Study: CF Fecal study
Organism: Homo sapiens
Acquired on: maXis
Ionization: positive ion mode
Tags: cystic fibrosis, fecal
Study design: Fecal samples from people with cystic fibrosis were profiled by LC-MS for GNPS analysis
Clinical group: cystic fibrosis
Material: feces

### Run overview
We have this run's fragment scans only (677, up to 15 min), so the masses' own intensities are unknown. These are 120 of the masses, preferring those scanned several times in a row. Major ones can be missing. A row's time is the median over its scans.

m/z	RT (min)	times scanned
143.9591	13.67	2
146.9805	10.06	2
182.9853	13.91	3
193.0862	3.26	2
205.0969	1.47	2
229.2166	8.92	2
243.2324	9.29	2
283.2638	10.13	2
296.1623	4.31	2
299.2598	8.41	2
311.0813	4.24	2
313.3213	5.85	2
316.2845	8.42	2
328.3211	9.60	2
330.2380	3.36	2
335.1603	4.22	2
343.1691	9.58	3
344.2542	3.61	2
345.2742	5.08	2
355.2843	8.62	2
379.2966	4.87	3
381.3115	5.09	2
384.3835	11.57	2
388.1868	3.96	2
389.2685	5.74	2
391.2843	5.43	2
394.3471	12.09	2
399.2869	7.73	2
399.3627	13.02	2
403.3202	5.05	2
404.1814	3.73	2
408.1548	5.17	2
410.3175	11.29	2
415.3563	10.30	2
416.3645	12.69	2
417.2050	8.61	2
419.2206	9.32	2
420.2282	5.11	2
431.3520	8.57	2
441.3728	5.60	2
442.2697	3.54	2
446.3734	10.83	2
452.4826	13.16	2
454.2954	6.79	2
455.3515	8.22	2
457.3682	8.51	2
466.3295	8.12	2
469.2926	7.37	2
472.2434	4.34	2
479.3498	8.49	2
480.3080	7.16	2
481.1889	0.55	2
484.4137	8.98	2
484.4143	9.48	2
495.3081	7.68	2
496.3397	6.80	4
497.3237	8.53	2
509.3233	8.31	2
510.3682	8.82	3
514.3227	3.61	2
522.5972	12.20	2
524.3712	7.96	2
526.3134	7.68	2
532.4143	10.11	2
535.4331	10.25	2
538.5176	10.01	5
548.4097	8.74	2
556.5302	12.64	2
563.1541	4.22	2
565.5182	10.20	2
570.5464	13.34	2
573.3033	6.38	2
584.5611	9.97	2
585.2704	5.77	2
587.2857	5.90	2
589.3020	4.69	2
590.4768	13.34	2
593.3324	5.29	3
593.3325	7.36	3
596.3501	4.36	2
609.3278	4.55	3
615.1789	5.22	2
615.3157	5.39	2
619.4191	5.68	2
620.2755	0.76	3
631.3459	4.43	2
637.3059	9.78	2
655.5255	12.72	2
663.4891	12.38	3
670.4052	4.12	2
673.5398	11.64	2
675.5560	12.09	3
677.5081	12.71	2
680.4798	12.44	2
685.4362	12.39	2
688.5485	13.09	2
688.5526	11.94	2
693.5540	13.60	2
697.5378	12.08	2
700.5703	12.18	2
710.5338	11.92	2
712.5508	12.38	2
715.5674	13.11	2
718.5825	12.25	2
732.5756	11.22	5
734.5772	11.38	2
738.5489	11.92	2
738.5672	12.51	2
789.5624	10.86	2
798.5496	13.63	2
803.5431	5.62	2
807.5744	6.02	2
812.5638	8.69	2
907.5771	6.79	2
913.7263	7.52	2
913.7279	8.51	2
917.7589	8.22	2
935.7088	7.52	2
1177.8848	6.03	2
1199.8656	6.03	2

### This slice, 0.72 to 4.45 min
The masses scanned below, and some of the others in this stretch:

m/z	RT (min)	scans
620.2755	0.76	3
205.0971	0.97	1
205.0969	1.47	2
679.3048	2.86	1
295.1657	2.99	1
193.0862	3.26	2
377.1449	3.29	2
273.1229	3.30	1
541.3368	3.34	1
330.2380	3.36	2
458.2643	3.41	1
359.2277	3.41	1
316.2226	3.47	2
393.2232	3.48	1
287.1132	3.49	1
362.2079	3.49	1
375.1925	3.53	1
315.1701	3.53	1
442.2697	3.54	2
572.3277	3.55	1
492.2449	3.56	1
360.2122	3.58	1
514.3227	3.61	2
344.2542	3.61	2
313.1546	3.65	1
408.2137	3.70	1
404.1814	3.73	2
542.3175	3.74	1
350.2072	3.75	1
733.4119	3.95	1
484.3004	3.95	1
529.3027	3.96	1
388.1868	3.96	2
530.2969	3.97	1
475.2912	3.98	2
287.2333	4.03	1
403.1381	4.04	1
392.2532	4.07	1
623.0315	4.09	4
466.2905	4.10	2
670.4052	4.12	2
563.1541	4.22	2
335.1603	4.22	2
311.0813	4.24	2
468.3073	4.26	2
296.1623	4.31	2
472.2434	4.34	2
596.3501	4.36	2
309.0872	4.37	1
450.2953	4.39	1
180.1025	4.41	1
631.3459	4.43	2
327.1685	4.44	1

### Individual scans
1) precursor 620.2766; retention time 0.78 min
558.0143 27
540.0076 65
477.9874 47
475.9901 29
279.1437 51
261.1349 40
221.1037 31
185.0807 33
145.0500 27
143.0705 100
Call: Composition C24H46NO17+; not identified further.
Annotated peaks: m/z 279.1437 C12H23O7+ | m/z 261.1349 C15H19NO3+• | m/z 221.1037 C12H15NO3+• | m/z 185.0807 C9H13O4+ | m/z 145.0500 C6H9O4+ | m/z 143.0705 C7H11O3+

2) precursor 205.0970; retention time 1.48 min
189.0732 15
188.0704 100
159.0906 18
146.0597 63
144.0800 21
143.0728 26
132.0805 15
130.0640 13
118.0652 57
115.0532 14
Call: C11H12N2O2, seen as [M+H]+. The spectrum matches Tryptophan, NC(Cc1c[nH]c2ccccc12)C(=O)O (MSI level 2).
Annotated peaks: m/z 188.0704 C11H10NO2+ (loss of NH3) | m/z 146.0597 C9H8NO+ (loss of C2H5NO) | m/z 144.0800 C10H10N+ (loss of CH3NO2) | m/z 143.0728 C10H9N+• | m/z 132.0805 C9H10N+ from *Cc1c[nH]c2ccccc12 | m/z 118.0652 C8H8N+ from *c1c[nH]c2ccccc12 | m/z 115.0532 C9H7+ (loss of C2H6N2O2)

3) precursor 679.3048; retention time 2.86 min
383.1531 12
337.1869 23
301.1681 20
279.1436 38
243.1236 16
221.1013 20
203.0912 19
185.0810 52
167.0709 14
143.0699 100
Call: By mass alone: 167.0709 C9H11O3+.

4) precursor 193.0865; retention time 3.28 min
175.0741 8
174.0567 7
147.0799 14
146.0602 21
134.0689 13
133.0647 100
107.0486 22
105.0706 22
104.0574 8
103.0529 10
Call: Ion formula probably C11H13O3+. The call may need more than this one scan.
Annotated peaks: m/z 147.0799 C10H11O+ (loss of CH2O2) | m/z 133.0647 C9H9O+ (loss of C2H4O2) | m/z 107.0486 C7H7O+ (loss of C4H6O2) | m/z 105.0706 C8H9+ (loss of C3H4O3)

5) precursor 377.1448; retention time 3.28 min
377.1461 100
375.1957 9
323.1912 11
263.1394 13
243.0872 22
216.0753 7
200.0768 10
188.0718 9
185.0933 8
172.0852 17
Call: [M+H]+ of C17H20N4O6; probably Riboflavin, Cc1cc2nc3c(=O)[nH]c(=O)nc-3n(CC(O)C(O)C(O)CO)c2cc1C or a near isomer.

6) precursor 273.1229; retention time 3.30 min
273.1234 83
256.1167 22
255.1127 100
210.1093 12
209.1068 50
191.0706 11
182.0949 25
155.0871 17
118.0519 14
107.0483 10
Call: Mass differences fit H2O to 255.1127, CH2O2 + H2O to 209.1068. Candidate ion formulas, none certain: C15H17N2O3+, score 0.94. If right, neutral C15H16N2O3, [M+H]+. If C15H17N2O3+: fragment formulas: 255.1127 C15H15N2O2+, 209.1068 C14H13N2+, 191.0706 C11H11O3+, 107.0483 C7H7O+.

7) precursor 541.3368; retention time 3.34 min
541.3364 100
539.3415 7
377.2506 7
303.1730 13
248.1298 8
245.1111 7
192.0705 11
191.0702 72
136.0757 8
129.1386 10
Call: Ion C30H45N4O5+, likely [M+H]+ of C30H44N4O5; structure open. A better scan would help confirm this.
Annotated peaks: m/z 541.3364 precursor | m/z 248.1298 C17H16N2+• | m/z 191.0702 C11H11O3+ | m/z 136.0757 C8H10NO+ | m/z 129.1386 C7H17N2+

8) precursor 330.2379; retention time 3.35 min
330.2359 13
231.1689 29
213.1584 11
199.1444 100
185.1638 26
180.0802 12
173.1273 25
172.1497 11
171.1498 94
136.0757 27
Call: Ion C16H32N3O4+, likely [M+H]+ of C16H31N3O4; structure open.
Ranked candidates for C16H31N3O4 [M+H]+: Val-Val-Ile, CCC(C)C(NC(=O)C(NC(=O)C(N)C(C)C)C(C)C)C(=O)O 0.16 | Val-Val-Leu, CC(C)CC(NC(=O)C(NC(=O)C(N)C(C)C)C(C)C)C(=O)O 0.12 | other 0.72
Annotated peaks: m/z 330.2359 precursor | m/z 199.1444 C10H19N2O2+ (loss of C6H13NO2) | m/z 185.1638 C10H21N2O+ (loss of C6H11NO3) | m/z 180.0802 C13H10N+ | m/z 171.1498 C9H19N2O+ (loss of C7H13NO3) | m/z 136.0757 C8H10NO+

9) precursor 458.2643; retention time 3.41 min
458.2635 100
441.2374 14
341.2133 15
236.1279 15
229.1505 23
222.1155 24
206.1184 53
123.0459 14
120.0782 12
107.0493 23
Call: Ion formula probably C25H36N3O5+.
Annotated peaks: m/z 458.2635 precursor | m/z 441.2374 C25H33N2O5+ (loss of NH3) | m/z 236.1279 C13H18NO3+ | m/z 222.1155 C15H14N2+• | m/z 206.1184 C12H16NO2+ | m/z 107.0493 C7H7O+

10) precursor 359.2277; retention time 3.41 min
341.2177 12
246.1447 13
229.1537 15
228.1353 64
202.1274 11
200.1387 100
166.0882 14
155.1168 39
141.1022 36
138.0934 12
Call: Ion C16H31N4O5+, likely [M+H]+ of C16H30N4O5; structure open. Likely class: Polypeptides.
Ranked candidates for C16H30N4O5 [M+H]+: Asn-Ile-Ile, CCC(C)C(NC(=O)C(NC(=O)C(N)CC(N)=O)C(C)CC)C(=O)O 0.07 | Asn-Leu-Leu, CC(C)CC(NC(=O)C(CC(C)C)NC(=O)C(N)CC(N)=O)C(=O)O 0.05 | other 0.88
Annotated peaks: m/z 341.2177 C16H29N4O4+ (loss of H2O) | m/z 246.1447 C10H20N3O4+ (loss of C6H11NO) | m/z 229.1537 C11H21N2O3+ (loss of C5H10N2O2) | m/z 200.1387 C9H18N3O2+ (loss of C7H13NO3) | m/z 155.1168 C8H15N2O+ | m/z 141.1022 C7H13N2O+

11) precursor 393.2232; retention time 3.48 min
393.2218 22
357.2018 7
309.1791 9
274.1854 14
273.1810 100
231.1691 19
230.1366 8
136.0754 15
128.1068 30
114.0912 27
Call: Mass differences fit C6H10O5 to 231.1691. Candidate ion formulas, none certain: C17H33N2O8+, score 0.55. If right, neutral C17H32N2O8, [M+H]+. If C17H33N2O8+: peaks explained: 357.2018 C17H29N2O6+, 309.1791 C16H25N2O4+, 273.1810 C13H25N2O4+, 231.1691 C11H23N2O3+, 136.0754 C8H10NO+, 128.1068 C7H14NO+, 114.0912 C6H12NO+.

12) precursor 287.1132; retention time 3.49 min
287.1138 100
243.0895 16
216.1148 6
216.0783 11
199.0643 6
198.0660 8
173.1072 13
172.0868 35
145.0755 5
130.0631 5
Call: [M+H]+ of C14H14N4O3, probably 10-(2-hydroxyethyl)-7,8-dimethylbenzo[g]pteridine-2,4-dione, Cc1cc2nc3c(=O)[nH]c(=O)nc-3n(CCO)c2cc1C.
Ranked candidates for C14H14N4O3 [M+H]+: 10-(2-hydroxyethyl)-7,8-dimethylbenzo[g]pteridine-2,4-dione, Cc1cc2nc3c(=O)[nH]c(=O)nc-3n(CCO)c2cc1C 0.74 | other 0.26
Annotated peaks: m/z 287.1138 precursor | m/z 198.0660 C11H8N3O+ (loss of C3H7NO2) | m/z 173.1072 C11H13N2+ (loss of C3H2N2O3) | m/z 172.0868 C10H10N3+ (loss of C4H5NO3) | m/z 145.0755 C9H9N2+ (loss of C5H6N2O3)

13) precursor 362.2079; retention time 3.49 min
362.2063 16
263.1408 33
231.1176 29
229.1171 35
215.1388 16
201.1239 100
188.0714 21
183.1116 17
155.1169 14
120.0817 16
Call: Candidate ion formulas, none certain: C19H28N3O4+, score 0.15.

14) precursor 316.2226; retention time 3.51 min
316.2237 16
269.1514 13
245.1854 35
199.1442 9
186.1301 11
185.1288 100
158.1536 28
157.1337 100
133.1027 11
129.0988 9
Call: Ion C15H30N3O4+, likely [M+H]+ of C15H29N3O4; structure open.
Ranked candidates for C15H29N3O4 [M+H]+: Leu-Ala-Leu, CC(C)CC(N)C(=O)NC(C)C(=O)NC(CC(C)C)C(=O)O 0.06 | Ala-Ile-Ile, CCC(C)C(NC(=O)C(NC(=O)C(C)N)C(C)CC)C(=O)O 0.03 | Ala-Leu-Ile, CCC(C)C(NC(=O)C(CC(C)C)NC(=O)C(C)N)C(=O)O 0.03 | other 0.88
Annotated peaks: m/z 316.2237 precursor | m/z 245.1854 C12H25N2O3+ (loss of C3H5NO) | m/z 199.1442 C10H19N2O2+ (loss of C5H11NO2) | m/z 185.1288 C9H17N2O2+ (loss of C6H13NO2) | m/z 158.1536 C9H20NO+ (loss of C6H10N2O3) | m/z 157.1337 C8H17N2O+ (loss of C7H13NO3)

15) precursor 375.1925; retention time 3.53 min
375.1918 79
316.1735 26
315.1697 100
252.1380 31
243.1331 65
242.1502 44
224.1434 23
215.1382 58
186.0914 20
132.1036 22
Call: Ion C20H27N2O5+, likely [M+H]+ of C20H26N2O5; structure open.
Annotated peaks: m/z 375.1918 precursor | m/z 315.1697 C18H23N2O3+ (loss of C2H4O2) | m/z 252.1380 C17H18NO+ (loss of C3H9NO4) | m/z 243.1331 C11H19N2O4+ (loss of C9H8O) | m/z 224.1434 C16H18N+ (loss of C4H9NO5) | m/z 215.1382 C10H19N2O3+ (loss of C10H8O2) | m/z 186.0914 C12H12NO+ (loss of C8H15NO4)

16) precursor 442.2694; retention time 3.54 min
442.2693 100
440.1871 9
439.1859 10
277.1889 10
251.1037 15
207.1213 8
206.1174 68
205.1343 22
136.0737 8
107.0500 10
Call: Ion formula probably C25H36N3O4+.
Annotated peaks: m/z 442.2693 precursor | m/z 251.1037 C12H15N2O4+ (loss of C13H21N) | m/z 206.1174 C12H16NO2+ | m/z 205.1343 C12H17N2O+ | m/z 107.0500 C7H7O+

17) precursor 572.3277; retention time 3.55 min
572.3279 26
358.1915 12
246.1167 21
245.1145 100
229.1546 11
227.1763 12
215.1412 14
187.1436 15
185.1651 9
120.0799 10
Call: By mass alone: 120.0799 C8H10N+.

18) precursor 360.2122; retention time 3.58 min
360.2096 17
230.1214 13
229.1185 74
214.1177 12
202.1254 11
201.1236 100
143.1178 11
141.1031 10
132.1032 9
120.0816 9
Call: Ion formula probably C16H30N3O6+. A better scan would help confirm this.
Ranked candidates for C16H29N3O6 [M+H]+: Asp-Ile-Leu, CCC(C)C(NC(=O)C(N)CC(=O)O)C(=O)NC(CC(C)C)C(=O)O 0.12 | Asp-Ile-Ile, CCC(C)C(NC(=O)C(NC(=O)C(N)CC(=O)O)C(C)CC)C(=O)O 0.10 | Asp-Leu-Leu, CC(C)CC(NC(=O)C(CC(C)C)NC(=O)C(N)CC(=O)O)C(=O)O 0.07 | Leu-Asp-Leu, CC(C)CC(N)C(=O)NC(CC(=O)O)C(=O)NC(CC(C)C)C(=O)O 0.06 | Asp-Leu-Ile, CCC(C)C(NC(=O)C(CC(C)C)NC(=O)C(N)CC(=O)O)C(=O)O 0.05 | other 0.60
Annotated peaks: m/z 360.2096 precursor | m/z 229.1185 C10H17N2O4+ (loss of C6H13NO2) | m/z 214.1177 C9H16N3O3+ (loss of C7H14O3) | m/z 201.1236 C9H17N2O3+ (loss of C7H13NO3) | m/z 143.1178 C7H15N2O+ | m/z 141.1031 C7H13N2O+ | m/z 120.0816 C8H10N+

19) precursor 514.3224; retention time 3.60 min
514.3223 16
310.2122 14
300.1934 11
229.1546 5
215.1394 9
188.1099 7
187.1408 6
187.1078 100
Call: Ion C24H44N5O7+, likely [M+H]+ of C24H43N5O7; structure open.
Annotated peaks: m/z 514.3223 precursor | m/z 310.2122 C16H28N3O3+ | m/z 229.1546 C11H21N2O3+ | m/z 215.1394 C10H19N2O3+ | m/z 187.1078 C8H15N2O3+

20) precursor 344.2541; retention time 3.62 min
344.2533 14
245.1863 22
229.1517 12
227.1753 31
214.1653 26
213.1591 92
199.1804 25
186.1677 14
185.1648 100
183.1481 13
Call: Ion C17H34N3O4+, likely [M+H]+ of C17H33N3O4; structure open.
Annotated peaks: m/z 344.2533 precursor | m/z 245.1863 C12H25N2O3+ (loss of C5H9NO) | m/z 227.1753 C12H23N2O2+ (loss of C5H11NO2) | m/z 213.1591 C11H21N2O2+ (loss of C6H13NO2) | m/z 199.1804 C11H23N2O+ (loss of C6H11NO3) | m/z 185.1648 C10H21N2O+ (loss of C7H13NO3) | m/z 183.1481 C10H19N2O+ (loss of C7H15NO3)

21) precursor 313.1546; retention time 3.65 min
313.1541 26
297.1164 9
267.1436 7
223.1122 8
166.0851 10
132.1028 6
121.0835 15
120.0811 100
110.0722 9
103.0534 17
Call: [M+H]+ of C18H20N2O3; probably Phe-Phe, NC(Cc1ccccc1)C(=O)NC(Cc1ccccc1)C(=O)O or a near isomer. Likely class: Carboxylic acids and derivatives. A better scan would help confirm this.
Annotated peaks: m/z 313.1541 precursor | m/z 223.1122 C16H15O+ (loss of C2H6N2O2) | m/z 132.1028 C6H14NO2+ (loss of C12H7NO) | m/z 120.0811 C8H10N+ (loss of C10H11NO3) | m/z 103.0534 C8H7+

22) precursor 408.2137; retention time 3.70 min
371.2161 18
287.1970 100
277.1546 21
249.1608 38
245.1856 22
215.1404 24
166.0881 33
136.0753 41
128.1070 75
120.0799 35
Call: Ion formula probably C20H30N3O6+.
Ranked candidates for C20H29N3O6 [M+H]+: Glu-Ile-Phe, CCC(C)C(NC(=O)C(N)CCC(=O)O)C(=O)NC(Cc1ccccc1)C(=O)O 0.15 | Leu-Glu-Phe, CC(C)CC(N)C(=O)NC(CCC(=O)O)C(=O)NC(Cc1ccccc1)C(=O)O 0.06 | Ile-Glu-Phe, CCC(C)C(N)C(=O)NC(CCC(=O)O)C(=O)NC(Cc1ccccc1)C(=O)O 0.04 | Glu-Leu-Phe, CC(C)CC(NC(=O)C(N)CCC(=O)O)C(=O)NC(Cc1ccccc1)C(=O)O 0.04 | other 0.71
Annotated peaks: m/z 287.1970 C14H27N2O4+ (loss of C6H3NO2) | m/z 277.1546 C15H21N2O3+ (loss of C5H9NO3) | m/z 249.1608 C14H21N2O2+ (loss of C6H9NO4) | m/z 245.1856 C12H25N2O3+ (loss of C8H5NO3) | m/z 136.0753 C8H10NO+ | m/z 128.1070 C7H14NO+ | m/z 120.0799 C8H10N+

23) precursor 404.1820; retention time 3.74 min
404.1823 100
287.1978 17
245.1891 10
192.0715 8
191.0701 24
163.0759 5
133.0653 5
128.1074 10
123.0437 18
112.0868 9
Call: Candidate ion formulas, none certain: C20H26N3O6+, score 0.51. If right, neutral C20H25N3O6, [M+H]+. If C20H26N3O6+: fragments: 245.1891 C17H25O+, 191.0701 C11H11O3+, 163.0759 C10H11O2+, 133.0653 C9H9O+, 128.1074 C7H14NO+, 123.0437 C7H7O2+, 112.0868 C5H10N3+.

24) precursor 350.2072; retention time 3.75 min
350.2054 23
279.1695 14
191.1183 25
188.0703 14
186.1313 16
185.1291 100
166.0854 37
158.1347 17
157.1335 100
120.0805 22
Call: Tentatively Ala-Leu-Phe, CC(C)CC(NC(=O)C(C)N)C(=O)NC(Cc1ccccc1)C(=O)O or a related isomer (C18H27N3O4, [M+H]+).
Ranked candidates for C18H27N3O4 [M+H]+: Ala-Leu-Phe, CC(C)CC(NC(=O)C(C)N)C(=O)NC(Cc1ccccc1)C(=O)O 0.27 | Ala-Ile-Phe, CCC(C)C(NC(=O)C(C)N)C(=O)NC(Cc1ccccc1)C(=O)O 0.07 | other 0.66
Annotated peaks: m/z 350.2054 precursor | m/z 279.1695 C15H23N2O3+ (loss of C3H5NO) | m/z 191.1183 C11H15N2O+ (loss of C7H13NO3) | m/z 188.0703 C11H10NO2+ (loss of C7H18N2O2) | m/z 185.1291 C9H17N2O2+ (loss of C9H11NO2) | m/z 166.0854 C9H12NO2+ (loss of C9H16N2O2) | m/z 157.1335 C8H17N2O+ (loss of C10H11NO3) | m/z 120.0805 C8H10N+

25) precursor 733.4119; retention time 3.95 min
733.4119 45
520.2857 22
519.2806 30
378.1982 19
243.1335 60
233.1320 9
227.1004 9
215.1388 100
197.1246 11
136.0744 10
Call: Ion C36H57N6O10+, likely [M+H]+ of C36H56N6O10; structure open.
Annotated peaks: m/z 733.4119 precursor | m/z 520.2857 C23H42N3O10+ | m/z 519.2806 C26H39N4O7+ | m/z 243.1335 C11H19N2O4+ | m/z 233.1320 C18H17+ | m/z 215.1388 C10H19N2O3+ | m/z 197.1246 C5H17N4O4+ | m/z 136.0744 C6H8N4+•

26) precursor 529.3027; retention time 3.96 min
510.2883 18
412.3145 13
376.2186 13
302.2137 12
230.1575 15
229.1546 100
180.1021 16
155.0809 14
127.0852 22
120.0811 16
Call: Ion formula probably C28H41N4O6+. Another ion of the same compound would help confirm this.
Annotated peaks: m/z 229.1546 C11H21N2O3+ | m/z 180.1021 C10H14NO2+ | m/z 155.0809 C7H11N2O2+ | m/z 120.0811 C8H10N+

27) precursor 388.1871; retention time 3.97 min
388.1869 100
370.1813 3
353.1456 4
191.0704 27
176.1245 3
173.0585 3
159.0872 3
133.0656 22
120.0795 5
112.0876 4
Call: Ion formula probably C20H26N3O5+.
Annotated peaks: m/z 388.1869 precursor | m/z 191.0704 C11H11O3+ (loss of C9H15N3O2) | m/z 173.0585 C9H7N3O+• | m/z 133.0656 C9H9O+ | m/z 112.0876 C5H10N3+

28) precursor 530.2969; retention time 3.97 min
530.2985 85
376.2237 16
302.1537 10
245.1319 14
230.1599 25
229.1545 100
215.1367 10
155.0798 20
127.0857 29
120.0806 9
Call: Ion C27H40N5O6+, likely [M+H]+ of C27H39N5O6; structure open.
Ranked candidates for C27H39N5O6 [M+H]+: CCC(C)C(NC(=O)C1CCCN1C(=O)C(Cc1ccccc1)NC(=O)C1CCCN1C(=O)CN)C(=O)O 0.45 | CC(C)CC(NC(=O)C1CCCN1C(=O)C(Cc1ccccc1)NC(=O)C1CCCN1C(=O)CN)C(=O)O 0.14 | other 0.41
Annotated peaks: m/z 530.2985 precursor | m/z 376.2237 C20H30N3O4+ (loss of C7H10N2O2) | m/z 245.1319 C19H17+ | m/z 229.1545 C11H21N2O3+ | m/z 155.0798 C5H9N5O+• | m/z 127.0857 C6H11N2O+ | m/z 120.0806 C8H10N+

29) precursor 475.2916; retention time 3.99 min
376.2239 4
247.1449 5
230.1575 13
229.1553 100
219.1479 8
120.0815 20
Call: Ion C25H39N4O5+, likely [M+H]+ of C25H38N4O5; structure open.
Ranked candidates for C25H38N4O5 [M+H]+: CCC(C)C(NC(=O)C1CCCN1C(=O)C(Cc1ccccc1)NC(=O)C(N)C(C)C)C(=O)O (in silico) 0.12 | CC(C)CC(NC(=O)C1CCCN1C(=O)C(Cc1ccccc1)NC(=O)C(N)C(C)C)C(=O)O (in silico) 0.05 | other 0.83
Annotated peaks: m/z 376.2239 C20H30N3O4+ (loss of C5H9NO) | m/z 247.1449 C14H19N2O2+ | m/z 229.1553 C11H21N2O3+ | m/z 219.1479 C13H19N2O+ | m/z 120.0815 C8H10N+

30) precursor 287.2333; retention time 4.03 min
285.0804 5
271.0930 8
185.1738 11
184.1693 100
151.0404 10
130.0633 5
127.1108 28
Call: [M+H]+ of C15H30N2O3, probably carboxymethyl-dimethyl-[3-(octanoylamino)propyl]azanium, CCCCCCCC(=O)NCCC[N+](C)(C)CC(=O)[O-].
Ranked candidates for C15H30N2O3 [M+H]+: carboxymethyl-dimethyl-[3-(octanoylamino)propyl]azanium, CCCCCCCC(=O)NCCC[N+](C)(C)CC(=O)[O-] 0.81 | other 0.19
Annotated peaks: m/z 184.1693 C11H22NO+ from *CCCNC(=O)CCCCCCC | m/z 127.1108 C8H15O+ from *C(=O)CCCCCCC

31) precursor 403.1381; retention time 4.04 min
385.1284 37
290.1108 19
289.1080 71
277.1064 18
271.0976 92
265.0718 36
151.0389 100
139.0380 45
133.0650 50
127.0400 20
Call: Ion formula probably C21H23O8+.
Annotated peaks: m/z 385.1284 C21H21O7+ (loss of H2O) | m/z 289.1080 C16H17O5+ (loss of C5H6O3) | m/z 277.1064 C15H17O5+ (loss of C6H6O3) | m/z 271.0976 C16H15O4+ (loss of C5H8O4) | m/z 265.0718 C13H13O6+ (loss of C8H10O2) | m/z 151.0389 C8H7O3+ | m/z 139.0380 C7H7O3+ | m/z 133.0650 C9H9O+

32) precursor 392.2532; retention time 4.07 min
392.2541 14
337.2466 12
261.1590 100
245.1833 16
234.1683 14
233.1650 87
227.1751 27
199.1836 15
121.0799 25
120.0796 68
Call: Tentatively Phe-Ile-Leu, CCC(C)C(NC(=O)C(N)Cc1ccccc1)C(=O)NC(CC(C)C)C(=O)O or a related isomer (C21H33N3O4, [M+H]+).
Annotated peaks: m/z 392.2541 precursor | m/z 337.2466 C19H33N2O3+ (loss of C2HNO) | m/z 261.1590 C15H21N2O2+ (loss of C6H13NO2) | m/z 233.1650 C14H21N2O+ (loss of C7H13NO3) | m/z 227.1751 C12H23N2O2+ (loss of C9H11NO2)

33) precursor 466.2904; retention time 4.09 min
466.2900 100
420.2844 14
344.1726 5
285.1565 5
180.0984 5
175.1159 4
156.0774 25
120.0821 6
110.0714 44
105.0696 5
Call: Mass differences fit CH2O2 to 420.2844. By mass alone: 105.0696 C8H9+.

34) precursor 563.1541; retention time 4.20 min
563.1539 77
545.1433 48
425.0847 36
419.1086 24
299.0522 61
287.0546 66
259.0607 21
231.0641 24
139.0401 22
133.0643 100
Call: Ion C30H27O11+, likely [M+H]+ of C30H26O11; structure open.
Annotated peaks: m/z 563.1539 precursor | m/z 545.1433 C30H25O10+ (loss of H2O) | m/z 425.0847 C22H17O9+ (loss of C8H10O2) | m/z 287.0546 C15H11O6+ | m/z 259.0607 C14H11O5+ | m/z 231.0641 C13H11O4+ | m/z 133.0643 C9H9O+

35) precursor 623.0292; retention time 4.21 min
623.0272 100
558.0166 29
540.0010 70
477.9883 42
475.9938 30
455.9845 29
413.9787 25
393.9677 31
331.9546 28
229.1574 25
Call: Not annotated.

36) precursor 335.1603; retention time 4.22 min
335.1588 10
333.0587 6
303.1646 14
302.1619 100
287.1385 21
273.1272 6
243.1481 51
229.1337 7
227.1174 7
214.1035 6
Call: Candidate ion formulas, none certain: C17H23N2O5+, score 0.39.

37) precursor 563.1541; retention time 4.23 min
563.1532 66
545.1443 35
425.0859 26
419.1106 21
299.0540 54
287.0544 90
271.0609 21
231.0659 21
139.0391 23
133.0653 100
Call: Ion C30H27O11+, likely [M+H]+ of C30H26O11; structure open.
Annotated peaks: m/z 563.1532 precursor | m/z 545.1443 C30H25O10+ (loss of H2O) | m/z 425.0859 C22H17O9+ (loss of C8H10O2) | m/z 419.1106 C24H19O7+ (loss of C6H8O4) | m/z 299.0540 C16H11O6+ | m/z 287.0544 C15H11O6+ | m/z 271.0609 C15H11O5+ | m/z 231.0659 C13H11O4+ | m/z 139.0391 C7H7O3+ | m/z 133.0653 C9H9O+

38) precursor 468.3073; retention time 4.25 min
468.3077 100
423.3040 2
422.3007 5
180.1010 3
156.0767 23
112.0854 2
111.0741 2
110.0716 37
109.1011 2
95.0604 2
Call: Ion C24H42N3O6+, likely [M+H]+ of C24H41N3O6; structure open.
Annotated peaks: m/z 468.3077 precursor | m/z 422.3007 C23H40N3O4+ (loss of CH2O2) | m/z 180.1010 C10H14NO2+ | m/z 156.0767 C6H10N3O2+ | m/z 110.0716 C5H8N3+ | m/z 109.1011 C8H13+ | m/z 95.0604 C5H7N2+

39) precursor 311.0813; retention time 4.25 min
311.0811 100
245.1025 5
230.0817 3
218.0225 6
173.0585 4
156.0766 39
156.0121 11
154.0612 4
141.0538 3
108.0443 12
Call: [M+H]+ of C12H14N4O4S, probably Sulfadimethoxine, COc1cc(NS(=O)(=O)c2ccc(N)cc2)nc(OC)n1. Likely class: Benzene and substituted derivatives.
Ranked candidates for C12H14N4O4S [M+H]+: Sulfadimethoxine, COc1cc(NS(=O)(=O)c2ccc(N)cc2)nc(OC)n1 0.78 | sulphamoprine, COc1cc(OC)nc(NS(=O)(=O)c2ccc(N)cc2)n1 0.09 | Sulfadoxine, COc1ncnc(NS(=O)(=O)c2ccc(N)cc2)c1OC 0.05 | other 0.08
Annotated peaks: m/z 311.0811 precursor | m/z 245.1025 C12H13N4O2+ (loss of H2O2S) | m/z 218.0225 C6H8N3O4S+ from *S(=O)(=O)Nc1cc(OC)nc(OC)n1 | m/z 156.0766 C6H10N3O2+ from *Nc1cc(OC)nc(OC)n1 | m/z 156.0121 C6H6NO2S+ from *S(=O)(=O)c1ccc(N)cc1 | m/z 154.0612 C6H8N3O2+ from *Nc1cc(OC)nc(OC)n1 | m/z 141.0538 C7H9O3+ (loss of C5H6N4OS) | m/z 108.0443 C6H6NO+

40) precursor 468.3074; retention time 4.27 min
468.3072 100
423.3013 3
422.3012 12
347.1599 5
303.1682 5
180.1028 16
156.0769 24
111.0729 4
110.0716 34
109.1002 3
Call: Ion C24H42N3O6+, likely [M+H]+ of C24H41N3O6; structure open.
Annotated peaks: m/z 468.3072 precursor | m/z 422.3012 C23H40N3O4+ (loss of CH2O2) | m/z 156.0769 C6H10N3O2+ | m/z 110.0716 C5H8N3+ | m/z 109.1002 C8H13+

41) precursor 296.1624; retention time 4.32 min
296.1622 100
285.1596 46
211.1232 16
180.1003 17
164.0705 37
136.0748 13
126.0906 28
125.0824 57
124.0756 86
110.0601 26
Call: By mass alone: 110.0601 C6H8NO+.

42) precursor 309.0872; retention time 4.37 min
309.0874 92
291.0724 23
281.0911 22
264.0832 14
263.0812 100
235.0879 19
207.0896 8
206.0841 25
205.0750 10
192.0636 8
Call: [M+H]+ of C17H12N2O4, probably Flazin, O=C(O)c1cc2c([nH]c3ccccc32)c(-c2ccc(CO)o2)n1.
Ranked candidates for C17H12N2O4 [M+H]+: Flazin, O=C(O)c1cc2c([nH]c3ccccc32)c(-c2ccc(CO)o2)n1 0.80 | other 0.20
Annotated peaks: m/z 309.0874 precursor | m/z 281.0911 C16H13N2O3+ (loss of CO) | m/z 263.0812 C16H11N2O2+ (loss of CH2O2) | m/z 206.0841 C14H10N2+• | m/z 205.0750 C14H9N2+ (loss of C3H4O4)

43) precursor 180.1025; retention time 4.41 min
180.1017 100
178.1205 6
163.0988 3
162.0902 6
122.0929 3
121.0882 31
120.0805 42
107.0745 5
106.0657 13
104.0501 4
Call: Composition C10H14NO2+; not identified further.
Annotated peaks: m/z 180.1017 precursor | m/z 121.0882 C8H11N+• | m/z 120.0805 C8H10N+ (loss of C2H4O2) | m/z 106.0657 C7H8N+ (loss of C3H6O2) | m/z 104.0501 C7H6N+ (loss of C3H8O2)

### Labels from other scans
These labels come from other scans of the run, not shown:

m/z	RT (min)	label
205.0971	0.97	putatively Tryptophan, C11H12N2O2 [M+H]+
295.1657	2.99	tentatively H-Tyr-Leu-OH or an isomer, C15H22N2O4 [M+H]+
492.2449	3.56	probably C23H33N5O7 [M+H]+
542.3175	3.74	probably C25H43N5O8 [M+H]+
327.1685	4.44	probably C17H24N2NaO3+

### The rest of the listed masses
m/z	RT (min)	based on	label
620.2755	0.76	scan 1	C24H46NO17+
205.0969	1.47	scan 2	putatively Tryptophan, C11H12N2O2 [M+H]+
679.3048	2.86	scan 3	unknown
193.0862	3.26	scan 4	tentatively C11H13O3+
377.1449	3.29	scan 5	likely Riboflavin or an isomer, C17H20N4O6 [M+H]+
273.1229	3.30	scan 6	unknown
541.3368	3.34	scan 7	probably C30H44N4O5 [M+H]+
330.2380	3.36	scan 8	probably C16H31N3O4 [M+H]+
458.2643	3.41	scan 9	tentatively C25H36N3O5+
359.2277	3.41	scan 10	probably C16H30N4O5 [M+H]+
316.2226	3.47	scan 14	probably C15H29N3O4 [M+H]+
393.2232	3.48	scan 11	unknown
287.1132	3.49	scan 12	likely 10-(2-hydroxyethyl)-7,8-dimethylbenzo[g]pteridine-2,4-dione, C14H14N4O3 [M+H]+
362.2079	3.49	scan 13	unknown
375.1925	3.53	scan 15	probably C20H26N2O5 [M+H]+
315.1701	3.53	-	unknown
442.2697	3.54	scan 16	tentatively C25H36N3O4+
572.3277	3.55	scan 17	unknown
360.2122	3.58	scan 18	tentatively C16H30N3O6+
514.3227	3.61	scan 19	probably C24H43N5O7 [M+H]+
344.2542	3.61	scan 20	probably C17H33N3O4 [M+H]+
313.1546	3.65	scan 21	likely Phe-Phe or an isomer, C18H20N2O3 [M+H]+
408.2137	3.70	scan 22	tentatively C20H30N3O6+
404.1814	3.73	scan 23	unknown
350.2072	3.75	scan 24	tentatively Ala-Leu-Phe or an isomer, C18H27N3O4 [M+H]+
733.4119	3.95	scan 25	probably C36H56N6O10 [M+H]+
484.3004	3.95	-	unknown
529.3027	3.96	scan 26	tentatively C28H41N4O6+
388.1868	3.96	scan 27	tentatively C20H26N3O5+
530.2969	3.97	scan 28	probably C27H39N5O6 [M+H]+
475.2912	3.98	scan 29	probably C25H38N4O5 [M+H]+
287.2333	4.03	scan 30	likely carboxymethyl-dimethyl-[3-(octanoylamino)propyl]azanium, C15H30N2O3 [M+H]+, usually a lab contaminant
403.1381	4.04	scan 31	tentatively C21H23O8+
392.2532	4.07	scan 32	tentatively Phe-Ile-Leu or an isomer, C21H33N3O4 [M+H]+
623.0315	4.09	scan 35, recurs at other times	unknown (perhaps background, or a peak's tail)
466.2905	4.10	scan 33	unknown
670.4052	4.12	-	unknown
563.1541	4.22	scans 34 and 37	probably C30H26O11 [M+H]+
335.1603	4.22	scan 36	unknown
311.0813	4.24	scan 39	likely Sulfadimethoxine, C12H14N4O4S [M+H]+, often an added standard
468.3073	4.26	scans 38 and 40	probably C24H41N3O6 [M+H]+
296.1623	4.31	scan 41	unknown
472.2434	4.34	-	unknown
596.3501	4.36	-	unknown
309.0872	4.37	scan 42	likely Flazin, C17H12N2O4 [M+H]+
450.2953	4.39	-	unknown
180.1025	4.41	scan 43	C10H14NO2+
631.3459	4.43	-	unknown